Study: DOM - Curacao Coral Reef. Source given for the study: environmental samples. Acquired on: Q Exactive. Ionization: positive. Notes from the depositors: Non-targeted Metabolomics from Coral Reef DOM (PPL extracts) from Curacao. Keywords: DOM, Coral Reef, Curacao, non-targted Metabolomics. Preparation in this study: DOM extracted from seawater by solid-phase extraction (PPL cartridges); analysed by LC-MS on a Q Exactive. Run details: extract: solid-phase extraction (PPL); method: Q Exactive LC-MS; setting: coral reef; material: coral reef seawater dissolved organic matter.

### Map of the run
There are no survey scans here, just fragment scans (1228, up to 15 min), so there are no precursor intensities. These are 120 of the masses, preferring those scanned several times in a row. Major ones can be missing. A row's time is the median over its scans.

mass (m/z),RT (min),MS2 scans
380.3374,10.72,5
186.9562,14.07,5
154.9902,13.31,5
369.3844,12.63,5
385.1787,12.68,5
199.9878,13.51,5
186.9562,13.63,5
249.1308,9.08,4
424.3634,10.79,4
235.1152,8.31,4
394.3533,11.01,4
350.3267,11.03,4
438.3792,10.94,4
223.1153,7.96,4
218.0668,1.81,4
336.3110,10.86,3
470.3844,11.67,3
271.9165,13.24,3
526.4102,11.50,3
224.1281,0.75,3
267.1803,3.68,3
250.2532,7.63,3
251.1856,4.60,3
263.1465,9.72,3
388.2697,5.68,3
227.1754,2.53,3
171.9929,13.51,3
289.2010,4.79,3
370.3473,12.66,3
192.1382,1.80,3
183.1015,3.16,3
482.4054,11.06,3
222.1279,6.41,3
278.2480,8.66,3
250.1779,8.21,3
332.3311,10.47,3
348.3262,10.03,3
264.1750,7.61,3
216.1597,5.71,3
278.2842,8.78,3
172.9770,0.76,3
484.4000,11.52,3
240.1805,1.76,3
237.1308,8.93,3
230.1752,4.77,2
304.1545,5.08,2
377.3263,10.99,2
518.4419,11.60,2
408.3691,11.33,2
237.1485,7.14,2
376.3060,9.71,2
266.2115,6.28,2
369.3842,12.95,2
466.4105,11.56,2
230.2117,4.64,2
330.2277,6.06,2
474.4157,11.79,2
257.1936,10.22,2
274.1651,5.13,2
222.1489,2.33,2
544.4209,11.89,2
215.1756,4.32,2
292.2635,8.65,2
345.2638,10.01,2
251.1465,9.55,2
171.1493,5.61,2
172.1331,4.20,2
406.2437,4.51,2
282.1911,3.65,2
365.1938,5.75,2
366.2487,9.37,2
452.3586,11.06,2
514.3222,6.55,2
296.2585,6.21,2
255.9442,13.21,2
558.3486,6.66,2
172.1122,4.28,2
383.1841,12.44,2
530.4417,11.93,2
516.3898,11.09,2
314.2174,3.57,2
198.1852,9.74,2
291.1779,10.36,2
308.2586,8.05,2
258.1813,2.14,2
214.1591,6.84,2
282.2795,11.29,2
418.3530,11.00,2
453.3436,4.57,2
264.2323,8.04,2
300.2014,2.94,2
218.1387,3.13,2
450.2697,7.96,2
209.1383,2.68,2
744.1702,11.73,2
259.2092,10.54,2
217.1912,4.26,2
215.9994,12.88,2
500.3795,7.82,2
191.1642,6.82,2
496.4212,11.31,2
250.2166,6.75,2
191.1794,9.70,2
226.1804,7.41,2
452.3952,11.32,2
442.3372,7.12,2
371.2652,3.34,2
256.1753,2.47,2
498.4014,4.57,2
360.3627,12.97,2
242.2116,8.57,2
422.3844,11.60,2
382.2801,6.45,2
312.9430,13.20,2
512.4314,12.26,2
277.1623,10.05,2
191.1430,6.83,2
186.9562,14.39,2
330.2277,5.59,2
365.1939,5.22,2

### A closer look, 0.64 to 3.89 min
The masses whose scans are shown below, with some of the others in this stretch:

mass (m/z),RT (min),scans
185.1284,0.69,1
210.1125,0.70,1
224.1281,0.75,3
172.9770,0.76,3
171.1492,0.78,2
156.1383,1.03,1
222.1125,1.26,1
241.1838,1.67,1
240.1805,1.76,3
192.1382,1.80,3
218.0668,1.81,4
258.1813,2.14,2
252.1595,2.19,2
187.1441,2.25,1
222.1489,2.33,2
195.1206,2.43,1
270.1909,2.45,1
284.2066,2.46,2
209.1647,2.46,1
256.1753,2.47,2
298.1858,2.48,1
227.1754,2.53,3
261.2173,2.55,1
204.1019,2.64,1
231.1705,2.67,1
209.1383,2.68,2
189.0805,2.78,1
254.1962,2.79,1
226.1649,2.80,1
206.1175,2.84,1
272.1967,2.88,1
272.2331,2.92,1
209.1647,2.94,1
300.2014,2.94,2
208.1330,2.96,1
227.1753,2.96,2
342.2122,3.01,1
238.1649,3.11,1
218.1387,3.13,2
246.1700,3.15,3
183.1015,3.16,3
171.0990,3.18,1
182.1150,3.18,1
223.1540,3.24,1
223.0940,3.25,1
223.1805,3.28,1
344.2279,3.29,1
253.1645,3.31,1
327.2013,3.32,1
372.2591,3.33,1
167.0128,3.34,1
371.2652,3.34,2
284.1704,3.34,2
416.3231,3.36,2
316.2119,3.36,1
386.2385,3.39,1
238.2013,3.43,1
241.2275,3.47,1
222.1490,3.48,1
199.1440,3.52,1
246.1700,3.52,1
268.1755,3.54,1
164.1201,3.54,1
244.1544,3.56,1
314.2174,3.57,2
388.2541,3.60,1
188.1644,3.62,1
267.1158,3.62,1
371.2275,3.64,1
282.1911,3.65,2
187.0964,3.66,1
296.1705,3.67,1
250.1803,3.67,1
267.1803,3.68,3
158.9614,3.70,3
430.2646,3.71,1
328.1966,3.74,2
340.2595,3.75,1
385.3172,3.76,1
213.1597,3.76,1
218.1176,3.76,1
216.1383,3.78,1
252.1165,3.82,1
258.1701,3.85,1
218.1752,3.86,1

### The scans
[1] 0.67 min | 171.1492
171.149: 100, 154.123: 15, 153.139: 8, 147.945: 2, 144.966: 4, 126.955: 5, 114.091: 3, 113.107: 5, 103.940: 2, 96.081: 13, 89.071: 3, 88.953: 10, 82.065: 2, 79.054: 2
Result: Ion C9H19N2O+, likely [M+H]+ of C9H18N2O; structure open. Confidence 0.83.
Peak formulas, by exact mass: 171.149: C9H19N2O+ precursor; 154.123: C9H16NO+ (loss of NH3); 153.139: C9H17N2+ (loss of H2O); 114.091: C6H12NO+ (loss of C3H7N); 113.107: C6H13N2+ (loss of C3H6O); 96.081: C6H10N+ (loss of C3H9NO); 89.071: C3H9N2O+ (loss of C6H10); 82.065: C5H8N+ (loss of C4H11NO); 79.054: C6H7+

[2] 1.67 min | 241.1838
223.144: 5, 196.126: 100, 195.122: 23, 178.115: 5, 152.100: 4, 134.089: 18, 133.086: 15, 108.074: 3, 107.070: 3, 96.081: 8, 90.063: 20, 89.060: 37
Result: The ion is C10H26NO5+. The selected precursor is its M+1 isotope peak.

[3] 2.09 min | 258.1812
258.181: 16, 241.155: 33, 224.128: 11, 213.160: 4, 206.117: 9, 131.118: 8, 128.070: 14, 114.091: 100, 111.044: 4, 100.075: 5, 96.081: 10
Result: Ion C12H24N3O3+, likely [M+H]+ of C12H23N3O3; structure open. Confidence 0.97. Likely class: Fatty Acyls.
Candidates for C12H23N3O3 [M+H]+, with the chance of each: NC(=O)CCCCCNC(=O)CCCCC(N)=O (in silico): 0.18; something else: 0.82
Peak formulas, by exact mass: 258.181: C12H24N3O3+ precursor; 241.155: C12H21N2O3+ (loss of NH3); 213.160: C11H21N2O2+ (loss of CH3NO); 131.118: C6H15N2O+; 128.070: C6H10NO2+; 114.091: C6H12NO+; 100.075: C5H10NO+; 96.081: C6H10N+

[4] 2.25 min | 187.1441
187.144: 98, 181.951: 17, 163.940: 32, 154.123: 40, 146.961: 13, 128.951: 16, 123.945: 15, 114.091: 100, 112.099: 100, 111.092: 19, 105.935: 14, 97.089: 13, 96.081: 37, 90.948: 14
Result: Ion C9H19N2O2+, likely [M+H]+ of C9H18N2O2; structure open. Confidence 0.90.
Peak formulas, by exact mass: 187.144: C9H19N2O2+ precursor; 114.091: C6H12NO+ (loss of C3H7NO); 111.092: C6H11N2+ (loss of C3H8O2); 96.081: C6H10N+ (loss of C3H9NO2)

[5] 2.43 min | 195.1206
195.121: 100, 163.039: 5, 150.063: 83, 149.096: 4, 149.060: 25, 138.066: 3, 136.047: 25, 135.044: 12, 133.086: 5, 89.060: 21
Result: Losses from the precursor: C2H7N to 150.063, C3H9N to 136.047.

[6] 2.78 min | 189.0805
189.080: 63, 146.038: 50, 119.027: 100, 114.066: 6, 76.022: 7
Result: Ion C6H13N4OS+, likely [M+H]+ of C6H12N4OS; structure open. Confidence 0.78.
Candidates for C6H12N4OS [M+H]+, with the chance of each: CN(C)c1nsc(OCCN)n1 (in silico): 0.14; something else: 0.86
Peak formulas, by exact mass: 189.080: C6H13N4OS+ precursor; 146.038: C4H8N3OS+ (loss of C2H5N); 119.027: C3H7N2OS+ (loss of C3H6N2); 114.066: C4H8N3O+ (loss of C2H5NS); 76.022: C2H6NS+

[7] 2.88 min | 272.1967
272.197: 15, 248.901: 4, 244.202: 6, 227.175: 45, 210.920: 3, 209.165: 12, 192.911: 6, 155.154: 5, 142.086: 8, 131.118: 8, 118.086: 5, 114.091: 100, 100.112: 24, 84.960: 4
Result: The ion is C13H26N3O3+. Confidence 0.95. Likely class: Carboxylic acids and derivatives.
Candidates for C13H25N3O3 [M+H]+, with the chance of each: NC(=O)CCCCCNC(=O)CCCCCNC=O (in silico): 0.10; something else: 0.90
Peak formulas, by exact mass: 272.197: C13H26N3O3+ precursor; 244.202: C12H26N3O2+ (loss of CO); 227.175: C12H23N2O2+ (loss of CH3NO); 209.165: C12H21N2O+ (loss of CH5NO2); 155.154: C9H19N2+; 142.086: C7H12NO2+; 131.118: C6H15N2O+; 118.086: C5H12NO2+; 114.091: C6H12NO+; 100.112: C6H14N+

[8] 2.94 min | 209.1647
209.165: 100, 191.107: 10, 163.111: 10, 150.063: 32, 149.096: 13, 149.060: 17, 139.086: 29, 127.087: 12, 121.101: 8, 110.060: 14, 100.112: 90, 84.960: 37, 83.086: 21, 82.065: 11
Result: The ion is C12H21N2O+. Confidence 0.91.
Peak formulas, by exact mass: 209.165: C12H21N2O+ precursor; 163.111: C11H15O+ (loss of CH6N2); 149.096: C10H13O+ (loss of C2H8N2); 139.086: C7H11N2O+ (loss of C5H10); 127.087: C6H11N2O+ (loss of C6H10); 121.101: C9H13+ (loss of C3H8N2O); 110.060: C6H8NO+ (loss of C6H13N); 100.112: C6H14N+; 83.086: C6H11+; 82.065: C5H8N+

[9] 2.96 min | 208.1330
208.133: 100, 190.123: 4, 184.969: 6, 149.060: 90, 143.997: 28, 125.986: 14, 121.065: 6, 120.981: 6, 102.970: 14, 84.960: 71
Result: The ion is C12H18NO2+.

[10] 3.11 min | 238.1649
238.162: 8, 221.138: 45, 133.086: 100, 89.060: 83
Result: The ion is C10H24NO5+. Confidence 1.00.
Peak formulas, by exact mass: 238.162: C10H24NO5+ precursor; 221.138: C10H21O5+ (loss of NH3); 133.086: C6H13O3+; 89.060: C4H9O2+

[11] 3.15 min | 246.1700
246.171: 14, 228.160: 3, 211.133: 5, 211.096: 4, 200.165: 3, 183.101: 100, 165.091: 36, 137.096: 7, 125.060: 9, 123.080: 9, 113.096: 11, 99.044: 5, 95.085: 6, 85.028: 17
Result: The ion is C12H24NO4+. Confidence 1.00.
Peak formulas, by exact mass: 246.171: C12H24NO4+ precursor; 211.133: C12H19O3+ (loss of H2O + NH3); 183.101: C10H15O3+; 165.091: C10H13O2+; 137.096: C9H13O+; 125.060: C7H9O2+; 123.080: C8H11O+; 113.096: C7H13O+; 99.044: C5H7O2+; 95.085: C7H11+; 85.028: C4H5O2+

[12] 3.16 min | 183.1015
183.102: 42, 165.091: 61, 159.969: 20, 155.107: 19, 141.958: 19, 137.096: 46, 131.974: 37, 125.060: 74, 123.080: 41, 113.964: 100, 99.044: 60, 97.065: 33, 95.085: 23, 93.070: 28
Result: Ion C10H15O3+, likely [M+H]+ of C10H14O3; structure open. Confidence 0.84.
Peak formulas, by exact mass: 183.102: C10H15O3+ precursor; 165.091: C10H13O2+ (loss of H2O); 155.107: C9H15O2+ (loss of CO); 137.096: C9H13O+ (loss of CH2O2); 125.060: C7H9O2+ (loss of C3H6O); 123.080: C8H11O+ (loss of C2H4O2); 99.044: C5H7O2+ (loss of C5H8O); 97.065: C6H9O+ (loss of C4H6O2); 95.085: C7H11+ (loss of C3H4O3); 93.070: C7H9+ (loss of C3H6O3)

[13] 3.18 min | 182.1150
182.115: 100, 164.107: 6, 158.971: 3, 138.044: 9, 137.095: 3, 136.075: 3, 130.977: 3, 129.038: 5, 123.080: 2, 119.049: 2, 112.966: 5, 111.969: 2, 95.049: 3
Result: Fragments with one fitting formula: 136.075 C8H10NO+. Commonly read as 136.075 (tyrosine immonium), though other structures fit.

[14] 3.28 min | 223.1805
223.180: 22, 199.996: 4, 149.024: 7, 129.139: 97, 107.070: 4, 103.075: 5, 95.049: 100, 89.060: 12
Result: Ion C13H23N2O+, likely [M+H]+ of C13H22N2O; structure open. Confidence 0.96.
Candidates for C13H22N2O [M+H]+, with the chance of each: Nigragillin, CC=CC=CC(=O)N1CC(C)N(C)CC1C: 0.34; something else: 0.66
Peak formulas, by exact mass: 223.180: C13H23N2O+ precursor; 129.139: C7H17N2+ (loss of C6H6O); 95.049: C6H7O+

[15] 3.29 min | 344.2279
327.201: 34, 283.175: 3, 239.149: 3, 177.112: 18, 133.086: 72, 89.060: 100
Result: [M+NH4]+ of C14H30O8: heptaethylene glycol, OCCOCCOCCOCCOCCOCCOCCO. Confidence 0.96. Likely class: Organooxygen compounds.
Candidates for C14H30O8 [M+NH4]+, with the chance of each: heptaethylene glycol, OCCOCCOCCOCCOCCOCCOCCO: 0.96; something else: 0.04
Peak formulas, by exact mass: 327.201: C14H31O8+ (loss of NH3); 177.112: C8H17O4+ (*CCOCCOCCOCCO); 133.086: C6H13O3+ (*CCOCCOCCO); 89.060: C4H9O2+ (*CCOCCO)

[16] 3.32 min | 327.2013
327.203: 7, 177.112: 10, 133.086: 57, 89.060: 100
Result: Elutes with scan 15, and together they fit one molecule, C14H30O8, as [M+NH4]+ there and [M+H]+ here. That would make the ion C14H31O8+.
Peak formulas, by exact mass: 327.203: C14H31O8+ precursor; 177.112: C8H17O4+; 133.086: C6H13O3+; 89.060: C4H9O2+

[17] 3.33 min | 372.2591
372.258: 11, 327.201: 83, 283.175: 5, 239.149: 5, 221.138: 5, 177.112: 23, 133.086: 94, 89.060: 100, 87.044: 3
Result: Ion C16H38NO8+, likely [M+NH4]+ of C16H34O8; structure open. Confidence 0.95. Likely class: Organooxygen compounds.
Candidates for C16H34O8 [M+NH4]+, with the chance of each: CCOCCOCCOCCOCCOCCOCCOCCO: 0.20; something else: 0.80
Peak formulas, by exact mass: 372.258: C16H38NO8+ precursor; 327.201: C14H31O8+ (loss of C2H7N); 283.175: C12H27O7+ (loss of C4H11NO); 239.149: C10H23O6+; 177.112: C8H17O4+; 133.086: C6H13O3+; 89.060: C4H9O2+

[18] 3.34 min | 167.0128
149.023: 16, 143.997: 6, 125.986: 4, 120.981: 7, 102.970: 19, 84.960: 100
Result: Likely inorganic or metal-containing ion. Confidence 0.80.

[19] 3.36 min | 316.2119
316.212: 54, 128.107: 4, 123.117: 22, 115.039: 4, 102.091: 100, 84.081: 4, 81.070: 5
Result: Ion C16H30NO5+, likely [M+H]+ of C16H29NO5; structure open. Confidence 0.91. Likely class: Fatty Acyls.
Candidates for C16H29NO5 [M+H]+, with the chance of each: COC(=O)CCC(=O)OCCN1C(C)(C)CC(O)CC1(C)C: 0.11; CC1(C)CC(OC(=O)CCCC(=O)O)CC(C)(C)N1CCO (in silico): 0.03; COC(=O)CCC(=O)OC1CC(C)(C)N(CCO)C(C)(C)C1 (in silico): 0.03; something else: 0.83
Peak formulas, by exact mass: 316.212: C16H30NO5+ precursor; 128.107: C7H14NO+; 123.117: C9H15+; 102.091: C5H12NO+; 81.070: C6H9+

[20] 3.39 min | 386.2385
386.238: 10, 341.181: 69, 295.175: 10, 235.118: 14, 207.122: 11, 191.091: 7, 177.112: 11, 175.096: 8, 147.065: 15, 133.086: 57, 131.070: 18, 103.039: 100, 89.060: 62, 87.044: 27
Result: Ion C16H36NO9+, likely [M+NH4]+ of C16H32O9; structure open. Confidence 0.97.
Candidates for C16H32O9 [M+NH4]+, with the chance of each: CCOC(=O)COCCOCCOCCOCCOCCOCCO: 0.14; something else: 0.86
Peak formulas, by exact mass: 386.238: C16H36NO9+ precursor; 341.181: C14H29O9+ (loss of C2H7N); 295.175: C13H27O7+ (loss of C3H9NO2); 207.122: C9H19O5+; 191.091: C8H15O5+; 177.112: C8H17O4+; 175.096: C8H15O4+; 147.065: C6H11O4+; 133.086: C6H13O3+; 131.070: C6H11O3+; 103.039: C4H7O3+; 89.060: C4H9O2+; 87.044: C4H7O2+

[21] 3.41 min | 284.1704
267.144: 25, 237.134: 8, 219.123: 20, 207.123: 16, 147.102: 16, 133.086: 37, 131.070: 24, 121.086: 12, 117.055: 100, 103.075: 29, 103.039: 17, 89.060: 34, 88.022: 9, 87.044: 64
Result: Ion C11H26NO7+, likely [M+NH4]+ of C11H22O7; structure open. Confidence 0.99.
Peak formulas, by exact mass: 267.144: C11H23O7+ (loss of NH3); 237.134: C10H21O6+ (loss of CH5NO); 219.123: C10H19O5+; 207.123: C9H19O5+ (loss of C2H7NO2); 147.102: C7H15O3+; 133.086: C6H13O3+; 131.070: C6H11O3+; 121.086: C5H13O3+; 117.055: C5H9O3+; 103.075: C5H11O2+; 103.039: C4H7O3+; 89.060: C4H9O2+; 87.044: C4H7O2+

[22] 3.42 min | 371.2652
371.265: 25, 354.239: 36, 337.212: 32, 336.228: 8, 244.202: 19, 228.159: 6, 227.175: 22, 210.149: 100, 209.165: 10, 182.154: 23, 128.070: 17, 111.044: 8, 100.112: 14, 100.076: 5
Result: The ion is C18H35N4O4+. Confidence 1.00.
Peak formulas, by exact mass: 371.265: C18H35N4O4+ precursor; 354.239: C18H32N3O4+ (loss of NH3); 336.228: C18H30N3O3+ (loss of H2O + NH3); 244.202: C12H26N3O2+; 228.159: C12H22NO3+; 227.175: C12H23N2O2+; 210.149: C12H20NO2+; 209.165: C12H21N2O+; 182.154: C11H20NO+; 128.070: C6H10NO2+; 111.044: C6H7O2+; 100.112: C6H14N+; 100.076: C5H10NO+

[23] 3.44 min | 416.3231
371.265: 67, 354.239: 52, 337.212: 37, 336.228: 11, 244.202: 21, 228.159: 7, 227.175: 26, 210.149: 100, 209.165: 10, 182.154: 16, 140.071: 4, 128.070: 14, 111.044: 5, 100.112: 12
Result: Losses from the precursor: C2H7N to 371.265. Fragments with one fitting formula: 128.070 C6H10NO2+, 111.044 C6H7O2+, 100.112 C6H14N+.

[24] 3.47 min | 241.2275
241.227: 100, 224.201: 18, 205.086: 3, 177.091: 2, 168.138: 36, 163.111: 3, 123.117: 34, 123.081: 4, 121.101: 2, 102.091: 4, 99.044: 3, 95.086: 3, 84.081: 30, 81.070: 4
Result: Ion C14H29N2O+, likely [M+H]+ of C14H28N2O; structure open. Confidence 0.95.
Candidates for C14H28N2O [M+H]+, with the chance of each: 3-methyl-N-(2,2,6,6-tetramethylpiperidin-4-yl)butanamide, CC(C)CC(=O)NC1CC(C)(C)NC(C)(C)C1: 0.26; N-(2,2,6,6-tetramethylpiperidin-4-yl)pentanamide, CCCCC(=O)NC1CC(C)(C)NC(C)(C)C1: 0.21; 2-methyl-N-(2,2,6,6-tetramethylpiperidin-4-yl)butanamide, CCC(C)C(=O)NC1CC(C)(C)NC(C)(C)C1: 0.09; CC1(C)CC(NC(=O)C(C)(C)C)CC(C)(C)N1: 0.03; something else: 0.41
Peak formulas, by exact mass: 241.227: C14H29N2O+ precursor; 224.201: C14H26NO+ (loss of NH3); 168.138: C10H18NO+ (loss of C4H11N); 123.117: C9H15+; 123.081: C8H11O+; 121.101: C9H13+; 102.091: C5H12NO+; 95.086: C7H11+; 84.081: C5H10N+; 81.070: C6H9+

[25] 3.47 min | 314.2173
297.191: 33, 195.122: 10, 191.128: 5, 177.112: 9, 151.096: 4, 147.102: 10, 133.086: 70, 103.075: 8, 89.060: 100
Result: Ion C13H32NO7+, likely [M+NH4]+ of C13H28O7; structure open. Confidence 1.00. Likely class: Organooxygen compounds.
Peak formulas, by exact mass: 297.191: C13H29O7+ (loss of NH3); 195.122: C8H19O5+; 151.096: C6H15O4+; 147.102: C7H15O3+; 133.086: C6H13O3+; 103.075: C5H11O2+; 89.060: C4H9O2+

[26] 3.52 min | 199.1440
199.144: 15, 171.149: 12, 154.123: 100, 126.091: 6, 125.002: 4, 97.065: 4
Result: The ion is C10H19N2O2+. Confidence 0.99.
Peak formulas, by exact mass: 199.144: C10H19N2O2+ precursor; 171.149: C9H19N2O+ (loss of CO); 154.123: C9H16NO+ (loss of CH3NO); 126.091: C7H12NO+ (loss of C3H7NO); 97.065: C6H9O+

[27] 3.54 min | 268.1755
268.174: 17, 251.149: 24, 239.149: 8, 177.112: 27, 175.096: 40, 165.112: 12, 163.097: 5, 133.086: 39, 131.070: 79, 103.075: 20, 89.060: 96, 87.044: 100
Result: Ion C11H26NO6+, likely [M+NH4]+ of C11H22O6; structure open. Confidence 0.95.
Candidates for C11H22O6 [M+NH4]+, with the chance of each: COCCOCCOCCOCCOCC=O: 0.22; methyl 3-[2-[2-(2-methoxyethoxy)ethoxy]ethoxy]propanoate, COCCOCCOCCOCCC(=O)OC: 0.14; something else: 0.64
Peak formulas, by exact mass: 268.174: C11H26NO6+ precursor; 251.149: C11H23O6+ (loss of NH3); 239.149: C10H23O6+ (loss of CH3N); 177.112: C8H17O4+ (loss of C3H9NO2); 175.096: C8H15O4+; 165.112: C7H17O4+; 163.097: C7H15O4+; 133.086: C6H13O3+; 131.070: C6H11O3+; 103.075: C5H11O2+; 89.060: C4H9O2+; 87.044: C4H7O2+

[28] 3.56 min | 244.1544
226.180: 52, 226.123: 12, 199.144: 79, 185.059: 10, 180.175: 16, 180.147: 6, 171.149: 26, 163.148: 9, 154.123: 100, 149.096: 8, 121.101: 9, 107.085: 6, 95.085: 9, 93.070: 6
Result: The ion is C12H22NO4+. This scan alone may not settle the call.

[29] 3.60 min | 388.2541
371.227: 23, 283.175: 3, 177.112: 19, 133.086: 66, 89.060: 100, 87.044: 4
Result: [M+NH4]+ of C16H34O9: Octaethylene glycol, OCCOCCOCCOCCOCCOCCOCCOCCO. Confidence 0.91. Likely class: Organooxygen compounds.
Candidates for C16H34O9 [M+NH4]+, with the chance of each: Octaethylene glycol, OCCOCCOCCOCCOCCOCCOCCOCCO: 0.91; something else: 0.09
Peak formulas, by exact mass: 371.227: C16H35O9+ (loss of NH3); 177.112: C8H17O4+ (*CCOCCOCCOCCO); 133.086: C6H13O3+ (*CCOCCOCCO); 89.060: C4H9O2+ (*CCOCCO)

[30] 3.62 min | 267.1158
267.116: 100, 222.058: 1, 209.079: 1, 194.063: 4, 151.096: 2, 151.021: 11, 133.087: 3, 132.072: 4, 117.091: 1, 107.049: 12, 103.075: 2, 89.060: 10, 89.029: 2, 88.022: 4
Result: Fragments with one fitting formula: 107.049 C7H7O+, 103.075 C5H11O2+, 89.060 C4H9O2+. Commonly read as 89.060 (polyethylene glycol unit), though other structures fit.

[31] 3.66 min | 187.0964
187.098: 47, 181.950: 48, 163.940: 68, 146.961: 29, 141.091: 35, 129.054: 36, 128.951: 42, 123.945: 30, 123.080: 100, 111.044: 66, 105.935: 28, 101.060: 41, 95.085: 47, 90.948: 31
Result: The ion is C9H15O4+. Confidence 0.97.
Peak formulas, by exact mass: 187.098: C9H15O4+ precursor; 141.091: C8H13O2+ (loss of CH2O2); 129.054: C6H9O3+ (loss of C3H6O); 123.080: C8H11O+ (loss of CH2O2 + H2O); 111.044: C6H7O2+ (loss of C3H8O2); 101.060: C5H9O2+ (loss of C4H6O2); 95.085: C7H11+ (loss of C2H4O4)

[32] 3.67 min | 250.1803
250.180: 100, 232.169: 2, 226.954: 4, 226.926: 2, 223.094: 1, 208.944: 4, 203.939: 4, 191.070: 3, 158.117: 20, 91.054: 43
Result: The ion is C15H24NO2+. Confidence 1.00.
Candidates, with the chance of each: C[N+](C)(CCCCCC(=O)O)Cc1ccccc1 as [M]+ (in silico): 0.09; CCOC(=O)C[N+](CC)(CC)Cc1ccccc1 as [M]+ (in silico): 0.04; 1-phenylmethoxy-3-piperidin-1-ylpropan-2-ol, OC(COCc1ccccc1)CN1CCCCC1 as [M+H]+: 0.04; something else: 0.83
Peak formulas, by exact mass: 250.180: C15H24NO2+ precursor; 232.169: C15H22NO+ (loss of H2O); 158.117: C8H16NO2+ (loss of C7H8); 91.054: C7H7+

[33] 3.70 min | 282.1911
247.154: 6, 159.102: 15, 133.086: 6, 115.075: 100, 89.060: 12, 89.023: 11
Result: Ion C12H28NO6+, likely [M+NH4]+ of C12H24O6; structure open. Confidence 0.99.
Candidates for C12H24O6 [M+NH4]+, with the chance of each: 2-[2-[2-(2-hydroxyethoxy)ethoxy]ethoxy]ethyl butanoate, CCCC(=O)OCCOCCOCCOCCO: 0.26; CC(=O)CCOCCOCCOCCOCCO: 0.13; CC(C)C(=O)OCCOCCOCCOCCO: 0.13; something else: 0.48
Peak formulas, by exact mass: 247.154: C12H23O5+ (loss of H2O + NH3); 133.086: C6H13O3+; 115.075: C6H11O2+; 89.060: C4H9O2+; 89.023: C3H5O3+

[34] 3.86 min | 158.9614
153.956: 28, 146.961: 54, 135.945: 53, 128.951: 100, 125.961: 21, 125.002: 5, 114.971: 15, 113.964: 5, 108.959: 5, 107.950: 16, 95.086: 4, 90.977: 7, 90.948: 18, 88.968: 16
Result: Likely salt cluster ion. Confidence 0.80.

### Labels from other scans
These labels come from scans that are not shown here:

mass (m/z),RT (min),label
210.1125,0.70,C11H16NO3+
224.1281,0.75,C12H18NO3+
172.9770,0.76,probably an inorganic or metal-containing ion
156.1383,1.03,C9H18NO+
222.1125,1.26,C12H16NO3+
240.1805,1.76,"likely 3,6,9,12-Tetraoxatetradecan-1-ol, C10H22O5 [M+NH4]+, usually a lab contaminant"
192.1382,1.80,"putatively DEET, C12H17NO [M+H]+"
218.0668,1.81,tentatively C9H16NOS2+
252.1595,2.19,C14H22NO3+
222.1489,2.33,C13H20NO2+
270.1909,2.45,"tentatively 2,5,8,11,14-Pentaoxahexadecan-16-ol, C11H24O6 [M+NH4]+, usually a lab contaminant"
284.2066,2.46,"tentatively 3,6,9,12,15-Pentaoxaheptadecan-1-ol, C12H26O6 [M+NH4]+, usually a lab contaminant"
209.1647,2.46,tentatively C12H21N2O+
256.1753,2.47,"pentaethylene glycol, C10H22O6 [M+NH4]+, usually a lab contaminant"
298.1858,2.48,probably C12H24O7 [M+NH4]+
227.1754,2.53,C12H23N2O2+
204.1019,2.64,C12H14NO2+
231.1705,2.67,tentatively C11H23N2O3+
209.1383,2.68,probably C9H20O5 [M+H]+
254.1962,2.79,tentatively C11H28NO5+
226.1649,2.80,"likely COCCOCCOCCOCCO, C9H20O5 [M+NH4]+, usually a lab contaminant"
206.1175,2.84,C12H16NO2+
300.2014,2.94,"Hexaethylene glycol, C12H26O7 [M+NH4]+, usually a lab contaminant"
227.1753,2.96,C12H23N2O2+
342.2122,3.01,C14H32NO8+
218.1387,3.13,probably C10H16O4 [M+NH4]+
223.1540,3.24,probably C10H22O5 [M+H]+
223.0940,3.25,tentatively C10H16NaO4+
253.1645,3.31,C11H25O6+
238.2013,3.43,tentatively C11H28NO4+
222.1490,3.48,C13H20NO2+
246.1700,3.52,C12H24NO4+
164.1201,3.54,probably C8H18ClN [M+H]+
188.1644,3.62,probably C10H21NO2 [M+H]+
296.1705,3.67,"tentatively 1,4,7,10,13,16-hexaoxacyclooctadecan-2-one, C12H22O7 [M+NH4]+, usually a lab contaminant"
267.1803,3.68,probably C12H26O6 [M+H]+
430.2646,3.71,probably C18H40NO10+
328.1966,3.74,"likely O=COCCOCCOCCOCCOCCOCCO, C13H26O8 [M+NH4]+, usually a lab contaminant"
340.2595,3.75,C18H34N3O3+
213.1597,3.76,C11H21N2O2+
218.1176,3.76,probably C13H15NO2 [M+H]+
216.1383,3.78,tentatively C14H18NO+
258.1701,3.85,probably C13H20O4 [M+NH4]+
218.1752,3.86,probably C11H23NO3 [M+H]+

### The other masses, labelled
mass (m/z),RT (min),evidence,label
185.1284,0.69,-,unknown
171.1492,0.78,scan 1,probably C9H18N2O [M+H]+
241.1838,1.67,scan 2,perhaps an isotope peak of C10H26NO5+
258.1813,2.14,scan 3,probably C12H23N3O3 [M+H]+
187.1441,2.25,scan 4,probably C9H18N2O2 [M+H]+
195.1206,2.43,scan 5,unknown
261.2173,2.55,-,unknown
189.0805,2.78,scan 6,probably C6H12N4OS [M+H]+
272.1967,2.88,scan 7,C13H26N3O3+
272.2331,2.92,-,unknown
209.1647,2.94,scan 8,C12H21N2O+
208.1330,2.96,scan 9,probably C12H18NO2+
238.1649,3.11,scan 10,C10H24NO5+
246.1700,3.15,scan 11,C12H24NO4+
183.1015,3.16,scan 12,probably C10H14O3 [M+H]+
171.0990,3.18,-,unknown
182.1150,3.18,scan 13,unknown
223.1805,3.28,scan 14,probably C13H22N2O [M+H]+
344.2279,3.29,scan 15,"heptaethylene glycol, C14H30O8 [M+NH4]+, usually a lab contaminant"
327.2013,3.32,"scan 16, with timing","probably [M+H]+ of the molecule that gives 344.2279 (heptaethylene glycol), usually a lab contaminant"
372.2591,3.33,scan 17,probably C16H34O8 [M+NH4]+
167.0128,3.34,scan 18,probably an inorganic or metal-containing ion
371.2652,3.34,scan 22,C18H35N4O4+
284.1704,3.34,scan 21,probably C11H22O7 [M+NH4]+
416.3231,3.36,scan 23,unknown
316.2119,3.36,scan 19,probably C16H29NO5 [M+H]+
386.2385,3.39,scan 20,probably C16H32O9 [M+NH4]+
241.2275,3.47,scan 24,probably C14H28N2O [M+H]+
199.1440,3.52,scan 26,C10H19N2O2+
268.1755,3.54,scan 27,probably C11H22O6 [M+NH4]+
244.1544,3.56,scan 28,probably C12H22NO4+
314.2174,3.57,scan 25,"probably C13H28O7 [M+NH4]+, in a PEG-type series, so probably a contaminant"
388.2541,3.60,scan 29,"Octaethylene glycol, C16H34O9 [M+NH4]+, usually a lab contaminant"
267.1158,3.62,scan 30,unknown
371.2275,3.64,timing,"probably [M+H]+ of the molecule that gives 388.2541 (Octaethylene glycol), usually a lab contaminant"
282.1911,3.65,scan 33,probably C12H24O6 [M+NH4]+
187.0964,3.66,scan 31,C9H15O4+
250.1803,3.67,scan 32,C15H24NO2+
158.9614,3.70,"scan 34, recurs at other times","probably a salt cluster ion (perhaps background, or a peak's tail)"
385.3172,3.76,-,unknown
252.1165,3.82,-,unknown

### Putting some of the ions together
- At 3.29 min, 2 masses probably come from one molecule, heptaethylene glycol (C14H30O8), usually a lab contaminant: 344.2279 [M+NH4]+ and 327.2013 [M+H]+.
- At 3.60 min, 2 masses probably come from one molecule, Octaethylene glycol (C16H34O9), usually a lab contaminant: 388.2541 [M+NH4]+ and 371.2275 [M+H]+.